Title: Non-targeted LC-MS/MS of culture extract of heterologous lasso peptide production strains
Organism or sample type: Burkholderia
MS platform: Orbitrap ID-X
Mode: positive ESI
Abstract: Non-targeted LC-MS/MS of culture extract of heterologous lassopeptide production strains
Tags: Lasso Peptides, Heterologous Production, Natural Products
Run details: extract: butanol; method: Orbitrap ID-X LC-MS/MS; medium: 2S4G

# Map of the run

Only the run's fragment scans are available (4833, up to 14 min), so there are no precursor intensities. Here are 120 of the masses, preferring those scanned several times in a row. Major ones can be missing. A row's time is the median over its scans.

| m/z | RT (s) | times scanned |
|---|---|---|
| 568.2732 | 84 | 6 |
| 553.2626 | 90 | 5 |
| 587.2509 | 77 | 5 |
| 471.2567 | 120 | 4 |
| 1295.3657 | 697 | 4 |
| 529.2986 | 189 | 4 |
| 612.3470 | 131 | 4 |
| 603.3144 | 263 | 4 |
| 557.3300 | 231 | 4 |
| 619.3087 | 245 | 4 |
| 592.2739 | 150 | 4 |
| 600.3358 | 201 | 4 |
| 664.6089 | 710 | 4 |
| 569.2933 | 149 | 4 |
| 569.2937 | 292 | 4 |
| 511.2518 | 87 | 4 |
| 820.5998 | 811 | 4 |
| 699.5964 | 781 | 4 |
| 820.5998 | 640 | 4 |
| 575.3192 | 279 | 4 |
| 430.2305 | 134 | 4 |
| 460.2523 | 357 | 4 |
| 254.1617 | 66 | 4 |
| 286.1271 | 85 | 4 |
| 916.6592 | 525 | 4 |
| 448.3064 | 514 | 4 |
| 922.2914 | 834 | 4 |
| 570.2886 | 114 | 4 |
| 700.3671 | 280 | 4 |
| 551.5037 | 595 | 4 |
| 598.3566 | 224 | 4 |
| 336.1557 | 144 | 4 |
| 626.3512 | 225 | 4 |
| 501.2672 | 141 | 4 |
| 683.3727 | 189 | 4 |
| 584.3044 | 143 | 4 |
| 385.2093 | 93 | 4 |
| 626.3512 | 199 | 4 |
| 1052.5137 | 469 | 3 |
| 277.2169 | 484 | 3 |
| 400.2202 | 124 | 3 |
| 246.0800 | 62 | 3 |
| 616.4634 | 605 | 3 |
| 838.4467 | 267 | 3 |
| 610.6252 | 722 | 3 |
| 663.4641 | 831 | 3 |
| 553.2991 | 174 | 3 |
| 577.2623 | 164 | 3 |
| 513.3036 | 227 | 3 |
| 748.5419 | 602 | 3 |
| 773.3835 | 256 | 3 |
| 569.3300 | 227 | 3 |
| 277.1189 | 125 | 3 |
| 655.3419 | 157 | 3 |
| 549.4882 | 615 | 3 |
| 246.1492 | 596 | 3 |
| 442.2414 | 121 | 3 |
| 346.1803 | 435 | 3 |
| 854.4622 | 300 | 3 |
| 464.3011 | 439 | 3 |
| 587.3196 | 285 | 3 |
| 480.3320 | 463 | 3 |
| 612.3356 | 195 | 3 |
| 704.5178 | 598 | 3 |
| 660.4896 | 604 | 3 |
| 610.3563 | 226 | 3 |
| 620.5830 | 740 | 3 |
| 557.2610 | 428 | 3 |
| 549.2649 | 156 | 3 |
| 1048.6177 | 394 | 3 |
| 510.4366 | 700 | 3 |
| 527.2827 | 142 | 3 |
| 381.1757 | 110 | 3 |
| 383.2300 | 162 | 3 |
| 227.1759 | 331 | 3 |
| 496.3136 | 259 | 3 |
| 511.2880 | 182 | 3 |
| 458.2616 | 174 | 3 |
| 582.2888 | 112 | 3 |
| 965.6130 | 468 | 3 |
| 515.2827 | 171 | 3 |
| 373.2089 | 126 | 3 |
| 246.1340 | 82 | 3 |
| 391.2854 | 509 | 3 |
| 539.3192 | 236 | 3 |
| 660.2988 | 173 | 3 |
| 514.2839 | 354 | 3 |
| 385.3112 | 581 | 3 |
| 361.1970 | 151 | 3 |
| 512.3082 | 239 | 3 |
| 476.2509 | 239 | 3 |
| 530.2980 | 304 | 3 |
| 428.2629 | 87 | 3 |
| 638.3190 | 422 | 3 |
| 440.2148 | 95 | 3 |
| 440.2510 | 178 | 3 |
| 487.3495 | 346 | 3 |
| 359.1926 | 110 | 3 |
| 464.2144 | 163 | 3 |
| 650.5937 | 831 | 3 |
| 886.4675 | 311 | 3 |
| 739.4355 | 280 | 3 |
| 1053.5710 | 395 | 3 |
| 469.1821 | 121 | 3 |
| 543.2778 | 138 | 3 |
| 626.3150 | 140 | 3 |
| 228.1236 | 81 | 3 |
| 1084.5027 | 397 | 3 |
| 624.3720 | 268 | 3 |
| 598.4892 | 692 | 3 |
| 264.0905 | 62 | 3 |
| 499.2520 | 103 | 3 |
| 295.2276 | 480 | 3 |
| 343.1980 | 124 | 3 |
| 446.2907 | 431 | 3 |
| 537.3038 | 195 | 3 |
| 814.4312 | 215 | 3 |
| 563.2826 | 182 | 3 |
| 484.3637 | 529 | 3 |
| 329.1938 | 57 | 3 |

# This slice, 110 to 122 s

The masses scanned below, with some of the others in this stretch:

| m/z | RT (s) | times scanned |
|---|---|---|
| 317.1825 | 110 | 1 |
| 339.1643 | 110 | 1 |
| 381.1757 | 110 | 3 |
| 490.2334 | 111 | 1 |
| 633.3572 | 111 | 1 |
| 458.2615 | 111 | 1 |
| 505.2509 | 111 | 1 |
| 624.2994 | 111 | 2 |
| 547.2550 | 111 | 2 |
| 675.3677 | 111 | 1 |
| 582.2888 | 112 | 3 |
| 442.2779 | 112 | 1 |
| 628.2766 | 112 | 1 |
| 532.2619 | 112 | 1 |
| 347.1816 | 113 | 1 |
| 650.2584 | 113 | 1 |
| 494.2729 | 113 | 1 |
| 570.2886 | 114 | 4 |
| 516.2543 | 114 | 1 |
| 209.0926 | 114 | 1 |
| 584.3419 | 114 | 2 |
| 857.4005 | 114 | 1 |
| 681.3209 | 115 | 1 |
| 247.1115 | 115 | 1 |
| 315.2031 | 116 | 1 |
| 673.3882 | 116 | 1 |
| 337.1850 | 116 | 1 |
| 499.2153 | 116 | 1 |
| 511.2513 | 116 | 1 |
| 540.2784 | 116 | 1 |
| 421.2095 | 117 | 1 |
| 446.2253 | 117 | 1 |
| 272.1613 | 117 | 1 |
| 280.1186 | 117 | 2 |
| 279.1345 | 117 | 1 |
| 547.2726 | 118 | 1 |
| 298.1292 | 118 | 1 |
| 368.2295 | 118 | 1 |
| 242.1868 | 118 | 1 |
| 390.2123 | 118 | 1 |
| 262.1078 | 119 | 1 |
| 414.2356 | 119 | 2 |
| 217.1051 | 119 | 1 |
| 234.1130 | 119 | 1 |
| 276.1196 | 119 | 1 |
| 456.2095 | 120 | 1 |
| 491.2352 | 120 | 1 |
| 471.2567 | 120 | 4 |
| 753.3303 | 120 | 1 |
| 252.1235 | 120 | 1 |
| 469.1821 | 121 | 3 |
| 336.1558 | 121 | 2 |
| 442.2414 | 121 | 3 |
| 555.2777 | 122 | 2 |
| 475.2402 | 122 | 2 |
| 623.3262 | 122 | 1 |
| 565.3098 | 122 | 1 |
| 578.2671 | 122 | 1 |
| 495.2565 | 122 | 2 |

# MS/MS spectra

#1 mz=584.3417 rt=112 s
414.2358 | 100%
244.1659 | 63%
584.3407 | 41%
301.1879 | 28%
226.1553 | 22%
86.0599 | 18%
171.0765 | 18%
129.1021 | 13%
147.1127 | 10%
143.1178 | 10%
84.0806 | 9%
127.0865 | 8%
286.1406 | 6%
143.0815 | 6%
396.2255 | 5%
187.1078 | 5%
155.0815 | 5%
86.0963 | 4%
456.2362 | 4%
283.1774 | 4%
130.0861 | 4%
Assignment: By mass alone: 171.0765 C7H11N2O3+, 147.1127 C6H15N2O2+, 143.1178 C7H15N2O+, 143.0815 C6H11N2O2+, 129.1021 C6H13N2O+, 127.0865 C6H11N2O+, 86.0599 C4H8NO+, 84.0806 C5H10N+.

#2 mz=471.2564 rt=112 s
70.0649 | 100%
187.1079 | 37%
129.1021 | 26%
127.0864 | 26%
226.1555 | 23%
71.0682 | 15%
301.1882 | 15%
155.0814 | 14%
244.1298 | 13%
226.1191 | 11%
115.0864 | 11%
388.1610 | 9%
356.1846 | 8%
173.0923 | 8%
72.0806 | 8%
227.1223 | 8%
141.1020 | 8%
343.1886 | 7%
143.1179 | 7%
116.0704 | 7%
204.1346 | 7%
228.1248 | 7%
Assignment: Ion C20H35N6O7+, likely [M+H]+ of C20H34N6O7; structure open.
Peak formulas, by exact mass: 70.0649 = C4H8N+; 72.0806 = C4H10N+; 115.0864 = C5H11N2O+; 116.0704 = C5H10NO2+; 127.0864 = C6H11N2O+; 129.1021 = C6H13N2O+; 141.1020 = C7H13N2O+; 143.1179 = C7H15N2O+; 155.0814 = C7H11N2O2+; 173.0923 = C7H13N2O3+; 187.1079 = C8H15N2O3+; 204.1346 = C8H18N3O3+; 226.1191 = C10H16N3O3+; 226.1555 = C11H20N3O2+; 228.1248 = C12H14N5+; 244.1298 = C10H18N3O4+; 343.1886 = C17H23N6O2+

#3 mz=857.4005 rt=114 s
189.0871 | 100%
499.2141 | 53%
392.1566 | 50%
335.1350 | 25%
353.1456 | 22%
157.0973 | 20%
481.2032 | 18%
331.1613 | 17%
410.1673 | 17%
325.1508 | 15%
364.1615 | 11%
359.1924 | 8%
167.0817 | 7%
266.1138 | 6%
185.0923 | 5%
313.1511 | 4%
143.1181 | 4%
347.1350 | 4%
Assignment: By mass alone: 167.0817 C8H11N2O2+, 157.0973 C7H13N2O2+.

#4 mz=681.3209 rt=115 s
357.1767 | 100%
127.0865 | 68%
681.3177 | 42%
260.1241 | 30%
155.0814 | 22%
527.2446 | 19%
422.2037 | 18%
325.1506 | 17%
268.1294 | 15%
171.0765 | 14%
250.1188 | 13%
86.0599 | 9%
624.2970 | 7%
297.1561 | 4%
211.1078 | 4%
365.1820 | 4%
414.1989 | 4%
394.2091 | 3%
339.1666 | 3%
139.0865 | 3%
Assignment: Ion C29H45N8O11+, likely [M+H]+ of C29H44N8O11; structure open.
Chance of each structure for C29H44N8O11 [M+H]+: CC(NC(=O)CNC(=O)C1CC(O)CN1C(=O)C1CCCN1C(=O)CNC(=O)C1CC(O)CN1C(=O)C1CCCN1C(=O)CN)C(=O)O (in silico) (16%); none of these (84%)
Peak formulas, by exact mass: 86.0599 = C4H8NO+; 127.0865 = C6H11N2O+; 155.0814 = C7H11N2O2+; 171.0765 = C7H11N2O3+; 250.1188 = C12H16N3O3+; 260.1241 = C10H18N3O5+; 268.1294 = C12H18N3O4+; 527.2446 = C22H35N6O9+; 624.2970 = C27H42N7O10+ (loss of C2H3NO); 681.3177 = C29H45N8O11+ precursor

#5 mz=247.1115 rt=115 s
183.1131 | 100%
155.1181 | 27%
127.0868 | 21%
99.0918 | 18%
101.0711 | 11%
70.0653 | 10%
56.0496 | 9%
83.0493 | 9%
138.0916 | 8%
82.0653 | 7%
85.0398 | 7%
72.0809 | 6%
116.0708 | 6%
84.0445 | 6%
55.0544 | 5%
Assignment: Ion C10H19N2O3S+, likely [M+H]+ of C10H18N2O3S; structure open. Class: Carboxylic acids and derivatives.
Peak formulas, by exact mass: 55.0544 = C4H7+; 56.0496 = C3H6N+; 70.0653 = C4H8N+; 72.0809 = C4H10N+; 82.0653 = C5H8N+; 83.0493 = C5H7O+; 84.0445 = C4H6NO+; 85.0398 = C3H5N2O+; 99.0918 = C5H11N2+; 101.0711 = C4H9N2O+; 116.0708 = C5H10NO2+; 127.0868 = C6H11N2O+; 138.0916 = C8H12NO+; 155.1181 = C8H15N2O+ (loss of C2H4O2S); 183.1131 = C9H15N2O2+ (loss of CH4OS)

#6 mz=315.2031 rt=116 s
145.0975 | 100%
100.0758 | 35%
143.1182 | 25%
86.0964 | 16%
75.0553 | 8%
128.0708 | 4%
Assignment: Ion C14H27N4O4+, likely [M+H]+ of C14H26N4O4; structure open. Class: Carboxylic acids and derivatives.
Peak formulas, by exact mass: 75.0553 = C2H7N2O+; 86.0964 = C5H12N+; 100.0758 = C5H10NO+; 128.0708 = C6H10NO2+; 143.1182 = C7H15N2O+; 145.0975 = C6H13N2O2+

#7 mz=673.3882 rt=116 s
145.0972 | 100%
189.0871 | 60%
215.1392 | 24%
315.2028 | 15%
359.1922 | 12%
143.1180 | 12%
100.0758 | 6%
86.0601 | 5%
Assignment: Tentative composition C29H53N8O10+. Another ion of the same compound would help confirm this.
Peak formulas, by exact mass: 86.0601 = C4H8NO+; 100.0758 = C5H10NO+; 143.1180 = C7H15N2O+; 145.0972 = C6H13N2O2+; 189.0871 = C7H13N2O4+; 215.1392 = C10H19N2O3+; 315.2028 = C14H27N4O4+

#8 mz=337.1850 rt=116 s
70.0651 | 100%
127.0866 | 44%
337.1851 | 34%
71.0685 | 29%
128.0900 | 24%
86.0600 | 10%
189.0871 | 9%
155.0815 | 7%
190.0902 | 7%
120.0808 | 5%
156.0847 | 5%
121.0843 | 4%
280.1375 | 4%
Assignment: Elutes with scan 6, and the two masses fit one molecule, C14H26N4O4, as [M+H]+ there and [M+Na]+ here. The ion is then C14H26N4NaO4+.
Peak formulas, by exact mass: 70.0651 = C4H8N+; 86.0600 = C4H8NO+; 120.0808 = C8H10N+; 127.0866 = C6H11N2O+; 155.0815 = C7H11N2O2+; 189.0871 = C7H13N2O4+; 337.1851 = C14H26N4NaO4+ precursor

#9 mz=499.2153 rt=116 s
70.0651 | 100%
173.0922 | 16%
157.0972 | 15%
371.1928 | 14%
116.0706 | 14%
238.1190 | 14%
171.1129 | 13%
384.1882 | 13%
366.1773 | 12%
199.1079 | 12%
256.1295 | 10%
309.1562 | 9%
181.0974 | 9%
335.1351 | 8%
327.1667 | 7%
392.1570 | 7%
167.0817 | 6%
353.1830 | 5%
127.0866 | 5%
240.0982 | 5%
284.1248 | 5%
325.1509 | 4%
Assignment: Tentative composition C20H31N6O9+.
Peak formulas, by exact mass: 70.0651 = C4H8N+; 116.0706 = C5H10NO2+; 127.0866 = C6H11N2O+; 157.0972 = C7H13N2O2+; 167.0817 = C8H11N2O2+; 171.1129 = C8H15N2O2+; 173.0922 = C7H13N2O3+; 181.0974 = C9H13N2O2+; 199.1079 = C9H15N2O3+; 238.1190 = C11H16N3O3+; 240.0982 = C10H14N3O4+; 256.1295 = C11H18N3O4+; 284.1248 = C12H18N3O5+; 309.1562 = C14H21N4O4+; 325.1509 = C14H21N4O5+; 327.1667 = C14H23N4O5+; 353.1830 = C16H25N4O5+; 371.1928 = C16H27N4O6+; 384.1882 = C16H26N5O6+; 392.1570 = C17H22N5O6+

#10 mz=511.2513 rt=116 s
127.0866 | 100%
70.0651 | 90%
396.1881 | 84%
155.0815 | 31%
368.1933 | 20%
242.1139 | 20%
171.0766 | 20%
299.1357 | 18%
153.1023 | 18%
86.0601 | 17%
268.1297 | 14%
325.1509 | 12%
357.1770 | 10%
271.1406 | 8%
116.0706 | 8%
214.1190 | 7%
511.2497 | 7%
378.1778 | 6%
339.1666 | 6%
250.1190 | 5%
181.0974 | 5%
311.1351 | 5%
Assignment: Ion C22H35N6O8+, likely [M+H]+ of C22H34N6O8; structure open.
Peak formulas, by exact mass: 70.0651 = C4H8N+; 86.0601 = C4H8NO+; 116.0706 = C5H10NO2+; 127.0866 = C6H11N2O+; 153.1023 = C8H13N2O+; 155.0815 = C7H11N2O2+; 171.0766 = C7H11N2O3+; 181.0974 = C9H13N2O2+; 214.1190 = C9H16N3O3+; 242.1139 = C10H16N3O4+; 250.1190 = C12H16N3O3+; 268.1297 = C12H18N3O4+; 271.1406 = C11H19N4O4+; 299.1357 = C12H19N4O5+; 311.1351 = C13H19N4O5+; 325.1509 = C14H21N4O5+; 339.1666 = C15H23N4O5+; 357.1770 = C15H25N4O6+; 368.1933 = C16H26N5O5+; 378.1778 = C17H24N5O5+; 396.1881 = C17H26N5O6+; 511.2497 = C22H35N6O8+ precursor

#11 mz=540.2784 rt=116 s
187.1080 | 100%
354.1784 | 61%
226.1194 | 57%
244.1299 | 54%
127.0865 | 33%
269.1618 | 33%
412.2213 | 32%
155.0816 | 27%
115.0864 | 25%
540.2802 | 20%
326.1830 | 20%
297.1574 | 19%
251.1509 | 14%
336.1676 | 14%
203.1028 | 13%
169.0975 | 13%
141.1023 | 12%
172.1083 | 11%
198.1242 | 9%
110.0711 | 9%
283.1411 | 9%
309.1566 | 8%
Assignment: Ion C23H38N7O8+, likely [M+H]+ of C23H37N7O8; structure open.
Peak formulas, by exact mass: 110.0711 = C5H8N3+; 115.0864 = C5H11N2O+; 127.0865 = C6H11N2O+; 141.1023 = C7H13N2O+; 155.0816 = C7H11N2O2+; 169.0975 = C8H13N2O2+; 172.1083 = C7H14N3O2+; 187.1080 = C8H15N2O3+; 198.1242 = C9H16N3O2+; 203.1028 = C8H15N2O4+; 226.1194 = C10H16N3O3+; 251.1509 = C12H19N4O2+; 269.1618 = C12H21N4O3+; 283.1411 = C12H19N4O4+; 309.1566 = C14H21N4O4+; 326.1830 = C14H24N5O4+; 336.1676 = C15H22N5O4+; 354.1784 = C15H24N5O5+; 540.2802 = C23H38N7O8+ precursor

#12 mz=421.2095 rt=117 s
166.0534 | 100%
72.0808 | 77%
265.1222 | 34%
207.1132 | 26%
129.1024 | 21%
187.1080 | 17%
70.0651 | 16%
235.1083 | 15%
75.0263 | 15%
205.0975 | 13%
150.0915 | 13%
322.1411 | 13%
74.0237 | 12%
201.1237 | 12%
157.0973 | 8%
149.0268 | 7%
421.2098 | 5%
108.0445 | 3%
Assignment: By mass alone: 157.0973 C7H13N2O2+, 150.0915 C9H12NO+, 129.1024 C6H13N2O+, 74.0237 C2H4NO2+, 72.0808 C4H10N+, 70.0651 C4H8N+.

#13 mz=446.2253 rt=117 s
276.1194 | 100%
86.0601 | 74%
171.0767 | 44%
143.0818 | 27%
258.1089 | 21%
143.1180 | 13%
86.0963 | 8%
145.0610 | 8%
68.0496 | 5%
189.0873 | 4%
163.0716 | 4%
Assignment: Ion C18H32N5O8+, likely [M+H]+ of C18H31N5O8; structure open.
Chance of each structure for C18H31N5O8 [M+H]+: CC(C)CC(NC(=O)CN)C(=O)N1CC(O)CC1C(=O)NCC(=O)NC(CO)C(=O)O (in silico) (7%); CCC(C)C(NC(=O)CN)C(=O)N1CC(O)CC1C(=O)NCC(=O)NC(CO)C(=O)O (in silico) (4%); none of these (89%)
Peak formulas, by exact mass: 68.0496 = C4H6N+; 86.0601 = C4H8NO+; 86.0963 = C5H12N+; 143.0818 = C6H11N2O2+; 143.1180 = C7H15N2O+; 145.0610 = C5H9N2O3+; 171.0767 = C7H11N2O3+; 258.1089 = C10H16N3O5+; 276.1194 = C10H18N3O6+

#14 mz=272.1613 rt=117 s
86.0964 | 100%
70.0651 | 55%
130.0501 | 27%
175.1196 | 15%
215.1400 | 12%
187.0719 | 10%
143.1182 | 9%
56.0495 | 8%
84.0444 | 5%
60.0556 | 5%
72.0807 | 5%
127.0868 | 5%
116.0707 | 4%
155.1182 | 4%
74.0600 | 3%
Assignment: Tentative composition C12H22N3O4+.
Peak formulas, by exact mass: 56.0495 = C3H6N+; 70.0651 = C4H8N+; 72.0807 = C4H10N+; 84.0444 = C4H6NO+; 86.0964 = C5H12N+; 116.0707 = C5H10NO2+; 127.0868 = C6H11N2O+; 130.0501 = C5H8NO3+; 143.1182 = C7H15N2O+; 187.0719 = C7H11N2O4+ (loss of C5H11N); 215.1400 = C10H19N2O3+ (loss of C2H3NO)

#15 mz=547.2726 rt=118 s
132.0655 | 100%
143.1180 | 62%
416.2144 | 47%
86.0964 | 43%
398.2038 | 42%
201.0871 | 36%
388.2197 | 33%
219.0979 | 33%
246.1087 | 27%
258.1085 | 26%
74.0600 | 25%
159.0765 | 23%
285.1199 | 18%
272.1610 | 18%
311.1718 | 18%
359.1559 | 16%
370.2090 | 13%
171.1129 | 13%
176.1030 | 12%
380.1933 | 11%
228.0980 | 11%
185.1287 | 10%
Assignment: By mass alone: 171.1129 C8H15N2O2+, 159.0765 C6H11N2O3+, 143.1180 C7H15N2O+, 132.0655 C5H10NO3+, 86.0964 C5H12N+, 74.0600 C3H8NO+. Candidate ion formulas, none certain: C22H39N6O10+, score 0.16.

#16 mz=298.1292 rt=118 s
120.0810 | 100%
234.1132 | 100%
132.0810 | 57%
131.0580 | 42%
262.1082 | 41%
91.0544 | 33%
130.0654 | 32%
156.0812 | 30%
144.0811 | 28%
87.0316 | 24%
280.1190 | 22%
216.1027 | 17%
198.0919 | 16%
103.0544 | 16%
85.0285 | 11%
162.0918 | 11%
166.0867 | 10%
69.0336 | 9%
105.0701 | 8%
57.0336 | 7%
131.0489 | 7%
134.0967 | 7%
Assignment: Ion formula C14H20NO6+; adduct and structure open. Class: Carboxylic acids and derivatives.
Peak formulas, by exact mass: 57.0336 = C3H5O+; 69.0336 = C4H5O+; 85.0285 = C4H5O2+; 91.0544 = C7H7+; 103.0544 = C8H7+; 105.0701 = C8H9+; 120.0810 = C8H10N+; 130.0654 = C9H8N+; 131.0489 = C9H7O+; 132.0810 = C9H10N+; 134.0967 = C9H12N+; 144.0811 = C10H10N+; 156.0812 = C11H10N+; 162.0918 = C10H12NO+; 166.0867 = C9H12NO2+; 198.0919 = C13H12NO+; 216.1027 = C13H14NO2+; 234.1132 = C13H16NO3+ (loss of CH2O2 + H2O); 262.1082 = C14H16NO4+ (loss of 2 H2O); 280.1190 = C14H18NO5+ (loss of H2O)

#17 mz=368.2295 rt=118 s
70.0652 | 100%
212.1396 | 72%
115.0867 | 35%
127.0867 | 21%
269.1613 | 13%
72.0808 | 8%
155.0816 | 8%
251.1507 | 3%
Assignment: Ion C17H30N5O4+, likely [M+H]+ of C17H29N5O4; structure open.
Chance of each structure for C17H29N5O4 [M+H]+: CC(C)C(N)C(=O)NCC(=O)N1CCCC1C(=O)N1CCCC1C(N)=O (in silico) (17%); none of these (83%)
Peak formulas, by exact mass: 70.0652 = C4H8N+; 72.0808 = C4H10N+; 115.0867 = C5H11N2O+; 127.0867 = C6H11N2O+; 155.0816 = C7H11N2O2+; 212.1396 = C10H18N3O2+; 269.1613 = C12H21N4O3+ (loss of C5H9NO)

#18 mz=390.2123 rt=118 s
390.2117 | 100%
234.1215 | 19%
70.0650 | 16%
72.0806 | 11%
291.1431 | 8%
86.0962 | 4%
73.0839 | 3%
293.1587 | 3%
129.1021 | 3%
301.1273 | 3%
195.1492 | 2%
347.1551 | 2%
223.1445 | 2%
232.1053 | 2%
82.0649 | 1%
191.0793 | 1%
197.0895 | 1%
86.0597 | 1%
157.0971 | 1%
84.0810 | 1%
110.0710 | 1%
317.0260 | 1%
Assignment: Elutes with scan 17, and the two masses fit one molecule, C17H29N5O4, as [M+H]+ there and [M+Na]+ here. That would make the ion C17H29N5NaO4+.
Peak formulas, by exact mass: 70.0650 = C4H8N+; 72.0806 = C4H10N+; 82.0649 = C5H8N+; 84.0810 = C5H10N+; 86.0597 = C4H8NO+; 86.0962 = C5H12N+; 110.0710 = C5H8N3+; 129.1021 = C6H13N2O+; 157.0971 = C7H13N2O2+; 191.0793 = C8H12N2NaO2+; 195.1492 = C11H19N2O+; 197.0895 = C7H14N2NaO3+; 223.1445 = C12H19N2O2+; 232.1053 = C10H15N3NaO2+; 234.1215 = C10H17N3NaO2+; 291.1431 = C12H20N4NaO3+ (loss of C5H9NO); 293.1587 = C12H22N4NaO3+ (loss of C5H7NO); 301.1273 = C13H18N4NaO3+ (loss of C4H11NO); 390.2117 = C17H29N5NaO4+ precursor

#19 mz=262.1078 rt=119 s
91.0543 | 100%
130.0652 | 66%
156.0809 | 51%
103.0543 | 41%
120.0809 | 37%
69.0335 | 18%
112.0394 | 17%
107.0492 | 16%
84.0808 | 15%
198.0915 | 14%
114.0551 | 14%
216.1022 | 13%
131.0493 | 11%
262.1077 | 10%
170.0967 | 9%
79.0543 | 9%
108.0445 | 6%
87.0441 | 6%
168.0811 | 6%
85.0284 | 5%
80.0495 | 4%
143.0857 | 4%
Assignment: Ion formula C14H16NO4+; adduct and structure open.
Peak formulas, by exact mass: 69.0335 = C4H5O+; 79.0543 = C6H7+; 80.0495 = C5H6N+; 84.0808 = C5H10N+; 85.0284 = C4H5O2+; 87.0441 = C4H7O2+; 91.0543 = C7H7+; 103.0543 = C8H7+; 107.0492 = C7H7O+; 108.0445 = C6H6NO+; 112.0394 = C5H6NO2+; 114.0551 = C5H8NO2+; 120.0809 = C8H10N+; 130.0652 = C9H8N+; 131.0493 = C9H7O+; 143.0857 = C11H11+; 156.0809 = C11H10N+; 168.0811 = C12H10N+ (loss of C2H6O4); 170.0967 = C12H12N+ (loss of C2H4O4); 198.0915 = C13H12NO+ (loss of CH2O2 + H2O); 216.1022 = C13H14NO2+ (loss of CH2O2); 262.1077 = C14H16NO4+ precursor

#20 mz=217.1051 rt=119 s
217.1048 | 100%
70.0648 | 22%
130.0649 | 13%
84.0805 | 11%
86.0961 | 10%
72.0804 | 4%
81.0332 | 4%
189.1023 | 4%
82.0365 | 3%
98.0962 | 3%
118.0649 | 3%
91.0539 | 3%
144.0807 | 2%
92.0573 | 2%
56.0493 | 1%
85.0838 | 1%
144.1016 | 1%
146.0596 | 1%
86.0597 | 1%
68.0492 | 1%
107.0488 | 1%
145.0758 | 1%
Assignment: By mass alone: 118.0649 C8H8N+, 98.0962 C6H12N+, 91.0539 C7H7+, 86.0961 C5H12N+, 86.0597 C4H8NO+, 84.0805 C5H10N+, 72.0804 C4H10N+, 70.0648 C4H8N+, 68.0492 C4H6N+, 56.0493 C3H6N+.

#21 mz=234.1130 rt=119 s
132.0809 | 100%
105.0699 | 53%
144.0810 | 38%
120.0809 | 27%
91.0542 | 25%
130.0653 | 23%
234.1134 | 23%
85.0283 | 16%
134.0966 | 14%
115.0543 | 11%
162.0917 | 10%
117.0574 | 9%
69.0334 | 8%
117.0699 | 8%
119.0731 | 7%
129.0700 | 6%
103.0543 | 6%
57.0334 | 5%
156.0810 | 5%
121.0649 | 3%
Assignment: Ion formula C13H16NO3+; adduct and structure open.
Peak formulas, by exact mass: 57.0334 = C3H5O+; 69.0334 = C4H5O+; 85.0283 = C4H5O2+; 91.0542 = C7H7+; 103.0543 = C8H7+; 105.0699 = C8H9+; 115.0543 = C9H7+; 117.0699 = C9H9+; 120.0809 = C8H10N+; 129.0700 = C10H9+; 130.0653 = C9H8N+; 132.0809 = C9H10N+; 134.0966 = C9H12N+; 144.0810 = C10H10N+ (loss of C3H6O3); 156.0810 = C11H10N+ (loss of C2H6O3); 162.0917 = C10H12NO+ (loss of C3H4O2); 234.1134 = C13H16NO3+ precursor

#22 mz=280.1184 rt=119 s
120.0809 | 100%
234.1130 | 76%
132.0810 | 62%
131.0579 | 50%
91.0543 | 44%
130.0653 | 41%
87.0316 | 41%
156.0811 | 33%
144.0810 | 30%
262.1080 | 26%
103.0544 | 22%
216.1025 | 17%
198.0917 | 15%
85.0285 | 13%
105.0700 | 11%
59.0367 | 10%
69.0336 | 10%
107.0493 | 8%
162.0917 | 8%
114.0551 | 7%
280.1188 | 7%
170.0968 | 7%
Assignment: Ion formula C14H18NO5+; adduct and structure open.
Peak formulas, by exact mass: 69.0336 = C4H5O+; 85.0285 = C4H5O2+; 91.0543 = C7H7+; 103.0544 = C8H7+; 105.0700 = C8H9+; 107.0493 = C7H7O+; 114.0551 = C5H8NO2+; 120.0809 = C8H10N+; 130.0653 = C9H8N+; 132.0810 = C9H10N+; 144.0810 = C10H10N+; 156.0811 = C11H10N+; 162.0917 = C10H12NO+; 170.0968 = C12H12N+; 198.0917 = C13H12NO+; 216.1025 = C13H14NO2+ (loss of CH2O2 + H2O); 234.1130 = C13H16NO3+ (loss of CH2O2); 262.1080 = C14H16NO4+ (loss of H2O); 280.1188 = C14H18NO5+ precursor

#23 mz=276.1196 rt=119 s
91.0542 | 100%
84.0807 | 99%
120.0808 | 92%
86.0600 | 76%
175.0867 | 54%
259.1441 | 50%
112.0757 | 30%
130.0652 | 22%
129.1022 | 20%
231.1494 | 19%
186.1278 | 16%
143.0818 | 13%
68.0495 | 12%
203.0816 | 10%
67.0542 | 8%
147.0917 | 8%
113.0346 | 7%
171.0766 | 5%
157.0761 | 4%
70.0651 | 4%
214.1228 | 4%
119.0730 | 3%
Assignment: By mass alone: 143.0818 C6H11N2O2+, 129.1022 C6H13N2O+, 120.0808 C8H10N+, 113.0346 C4H5N2O2+, 112.0757 C6H10NO+, 91.0542 C7H7+, 86.0600 C4H8NO+, 84.0807 C5H10N+, 68.0495 C4H6N+, 67.0542 C5H7+. Candidate ion formulas, none certain: C10H18N3O6+, score 0.25.

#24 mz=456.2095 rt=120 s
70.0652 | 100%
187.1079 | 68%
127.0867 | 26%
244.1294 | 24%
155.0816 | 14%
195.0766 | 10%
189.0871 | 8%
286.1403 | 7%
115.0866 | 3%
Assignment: Ion C19H30N5O8+, likely [M+H]+ of C19H29N5O8; structure open.
Peak formulas, by exact mass: 70.0652 = C4H8N+; 127.0867 = C6H11N2O+; 155.0816 = C7H11N2O2+; 187.1079 = C8H15N2O3+; 189.0871 = C7H13N2O4+; 195.0766 = C9H11N2O3+; 244.1294 = C10H18N3O4+; 286.1403 = C12H20N3O5+

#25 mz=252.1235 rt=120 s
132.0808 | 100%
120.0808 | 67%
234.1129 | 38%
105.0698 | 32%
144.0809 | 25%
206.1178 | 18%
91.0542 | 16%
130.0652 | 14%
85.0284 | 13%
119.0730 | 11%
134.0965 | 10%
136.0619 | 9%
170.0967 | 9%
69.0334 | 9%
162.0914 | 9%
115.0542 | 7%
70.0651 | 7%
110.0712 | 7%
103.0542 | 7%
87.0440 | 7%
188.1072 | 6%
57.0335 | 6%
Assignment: Ion formula C13H18NO4+; adduct and structure open.
Peak formulas, by exact mass: 57.0335 = C3H5O+; 69.0334 = C4H5O+; 70.0651 = C4H8N+; 85.0284 = C4H5O2+; 87.0440 = C4H7O2+; 91.0542 = C7H7+; 103.0542 = C8H7+; 105.0698 = C8H9+; 115.0542 = C9H7+; 119.0730 = C8H9N+•; 120.0808 = C8H10N+; 130.0652 = C9H8N+; 132.0808 = C9H10N+; 134.0965 = C9H12N+; 144.0809 = C10H10N+; 162.0914 = C10H12NO+ (loss of C3H6O3); 170.0967 = C12H12N+; 188.1072 = C12H14NO+ (loss of CH2O2 + H2O); 206.1178 = C12H16NO2+ (loss of CH2O2); 234.1129 = C13H16NO3+ (loss of H2O)

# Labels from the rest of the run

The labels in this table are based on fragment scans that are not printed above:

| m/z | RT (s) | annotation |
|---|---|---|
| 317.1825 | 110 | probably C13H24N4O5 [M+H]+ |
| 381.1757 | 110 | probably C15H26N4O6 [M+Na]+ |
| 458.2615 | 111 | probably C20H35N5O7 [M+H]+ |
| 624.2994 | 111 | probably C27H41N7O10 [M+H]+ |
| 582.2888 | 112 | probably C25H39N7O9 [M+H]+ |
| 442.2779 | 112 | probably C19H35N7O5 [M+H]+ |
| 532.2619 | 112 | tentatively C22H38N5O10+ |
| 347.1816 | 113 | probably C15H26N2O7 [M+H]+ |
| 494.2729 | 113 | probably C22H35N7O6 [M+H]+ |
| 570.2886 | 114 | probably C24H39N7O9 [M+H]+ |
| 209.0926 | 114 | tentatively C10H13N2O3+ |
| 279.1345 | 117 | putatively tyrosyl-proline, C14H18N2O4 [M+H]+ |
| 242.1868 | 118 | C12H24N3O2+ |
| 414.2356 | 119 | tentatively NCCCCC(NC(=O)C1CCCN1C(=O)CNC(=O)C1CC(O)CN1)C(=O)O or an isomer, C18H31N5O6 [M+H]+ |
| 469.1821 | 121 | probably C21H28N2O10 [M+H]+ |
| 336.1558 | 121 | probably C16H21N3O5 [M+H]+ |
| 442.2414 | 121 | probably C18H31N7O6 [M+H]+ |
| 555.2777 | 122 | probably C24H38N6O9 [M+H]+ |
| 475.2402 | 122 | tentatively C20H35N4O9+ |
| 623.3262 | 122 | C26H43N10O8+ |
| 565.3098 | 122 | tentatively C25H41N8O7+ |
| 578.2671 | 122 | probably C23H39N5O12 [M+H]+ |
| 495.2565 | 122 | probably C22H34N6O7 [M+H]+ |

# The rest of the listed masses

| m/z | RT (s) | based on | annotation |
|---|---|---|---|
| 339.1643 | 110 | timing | probably [M+Na]+ of the molecule that gives 317.1825 (C13H24N4O5) |
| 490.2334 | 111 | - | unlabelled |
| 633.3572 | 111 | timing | probably [2M+H]+ of the molecule that gives 317.1825 (C13H24N4O5) |
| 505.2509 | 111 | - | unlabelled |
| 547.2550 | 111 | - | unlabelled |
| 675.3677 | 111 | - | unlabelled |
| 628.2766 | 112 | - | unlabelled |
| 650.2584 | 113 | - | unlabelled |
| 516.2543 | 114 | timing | probably [M+Na]+ of the molecule that gives 494.2729 (C22H35N7O6) |
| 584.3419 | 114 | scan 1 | unlabelled |
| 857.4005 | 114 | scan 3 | unlabelled |
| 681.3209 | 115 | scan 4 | probably C29H44N8O11 [M+H]+ |
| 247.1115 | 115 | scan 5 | probably C10H18N2O3S [M+H]+ |
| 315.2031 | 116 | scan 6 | probably C14H26N4O4 [M+H]+ |
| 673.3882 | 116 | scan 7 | tentatively C29H53N8O10+ |
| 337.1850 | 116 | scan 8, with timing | probably [M+Na]+ of the molecule that gives 315.2031 (C14H26N4O4) |
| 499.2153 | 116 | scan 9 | tentatively C20H31N6O9+ |
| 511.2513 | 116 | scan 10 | probably C22H34N6O8 [M+H]+ |
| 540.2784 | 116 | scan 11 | probably C23H37N7O8 [M+H]+ |
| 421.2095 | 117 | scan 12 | unlabelled |
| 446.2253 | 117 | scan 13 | probably C18H31N5O8 [M+H]+ |
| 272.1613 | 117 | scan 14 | tentatively C12H22N3O4+ |
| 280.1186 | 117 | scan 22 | C14H18NO5+ |
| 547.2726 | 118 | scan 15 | unlabelled |
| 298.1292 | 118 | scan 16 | C14H20NO6+ |
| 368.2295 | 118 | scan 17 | probably C17H29N5O4 [M+H]+ |
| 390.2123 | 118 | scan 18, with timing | probably [M+Na]+ of the molecule that gives 368.2295 (C17H29N5O4) |
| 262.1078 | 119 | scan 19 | C14H16NO4+ |
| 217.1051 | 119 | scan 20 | unlabelled |
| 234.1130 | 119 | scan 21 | C13H16NO3+ |
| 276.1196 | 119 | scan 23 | unlabelled |
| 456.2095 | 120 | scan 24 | probably C19H29N5O8 [M+H]+ |
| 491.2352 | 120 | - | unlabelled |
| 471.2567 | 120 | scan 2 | probably C20H34N6O7 [M+H]+ |
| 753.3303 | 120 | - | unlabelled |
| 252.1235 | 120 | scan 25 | C13H18NO4+ |

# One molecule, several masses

- At 110 s, 3 masses probably come from one molecule, C13H24N4O5: 317.1825 [M+H]+, 339.1643 [M+Na]+ and 633.3572 [2M+H]+.
- At 113 s, 2 masses probably come from one molecule, C22H35N7O6: 494.2729 [M+H]+ and 516.2543 [M+Na]+.
- At 116 s, 2 masses probably come from one molecule, C14H26N4O4: 315.2031 [M+H]+ and 337.1850 [M+Na]+.
- At 118 s, 2 masses probably come from one molecule, C17H29N5O4: 368.2295 [M+H]+ and 390.2123 [M+Na]+.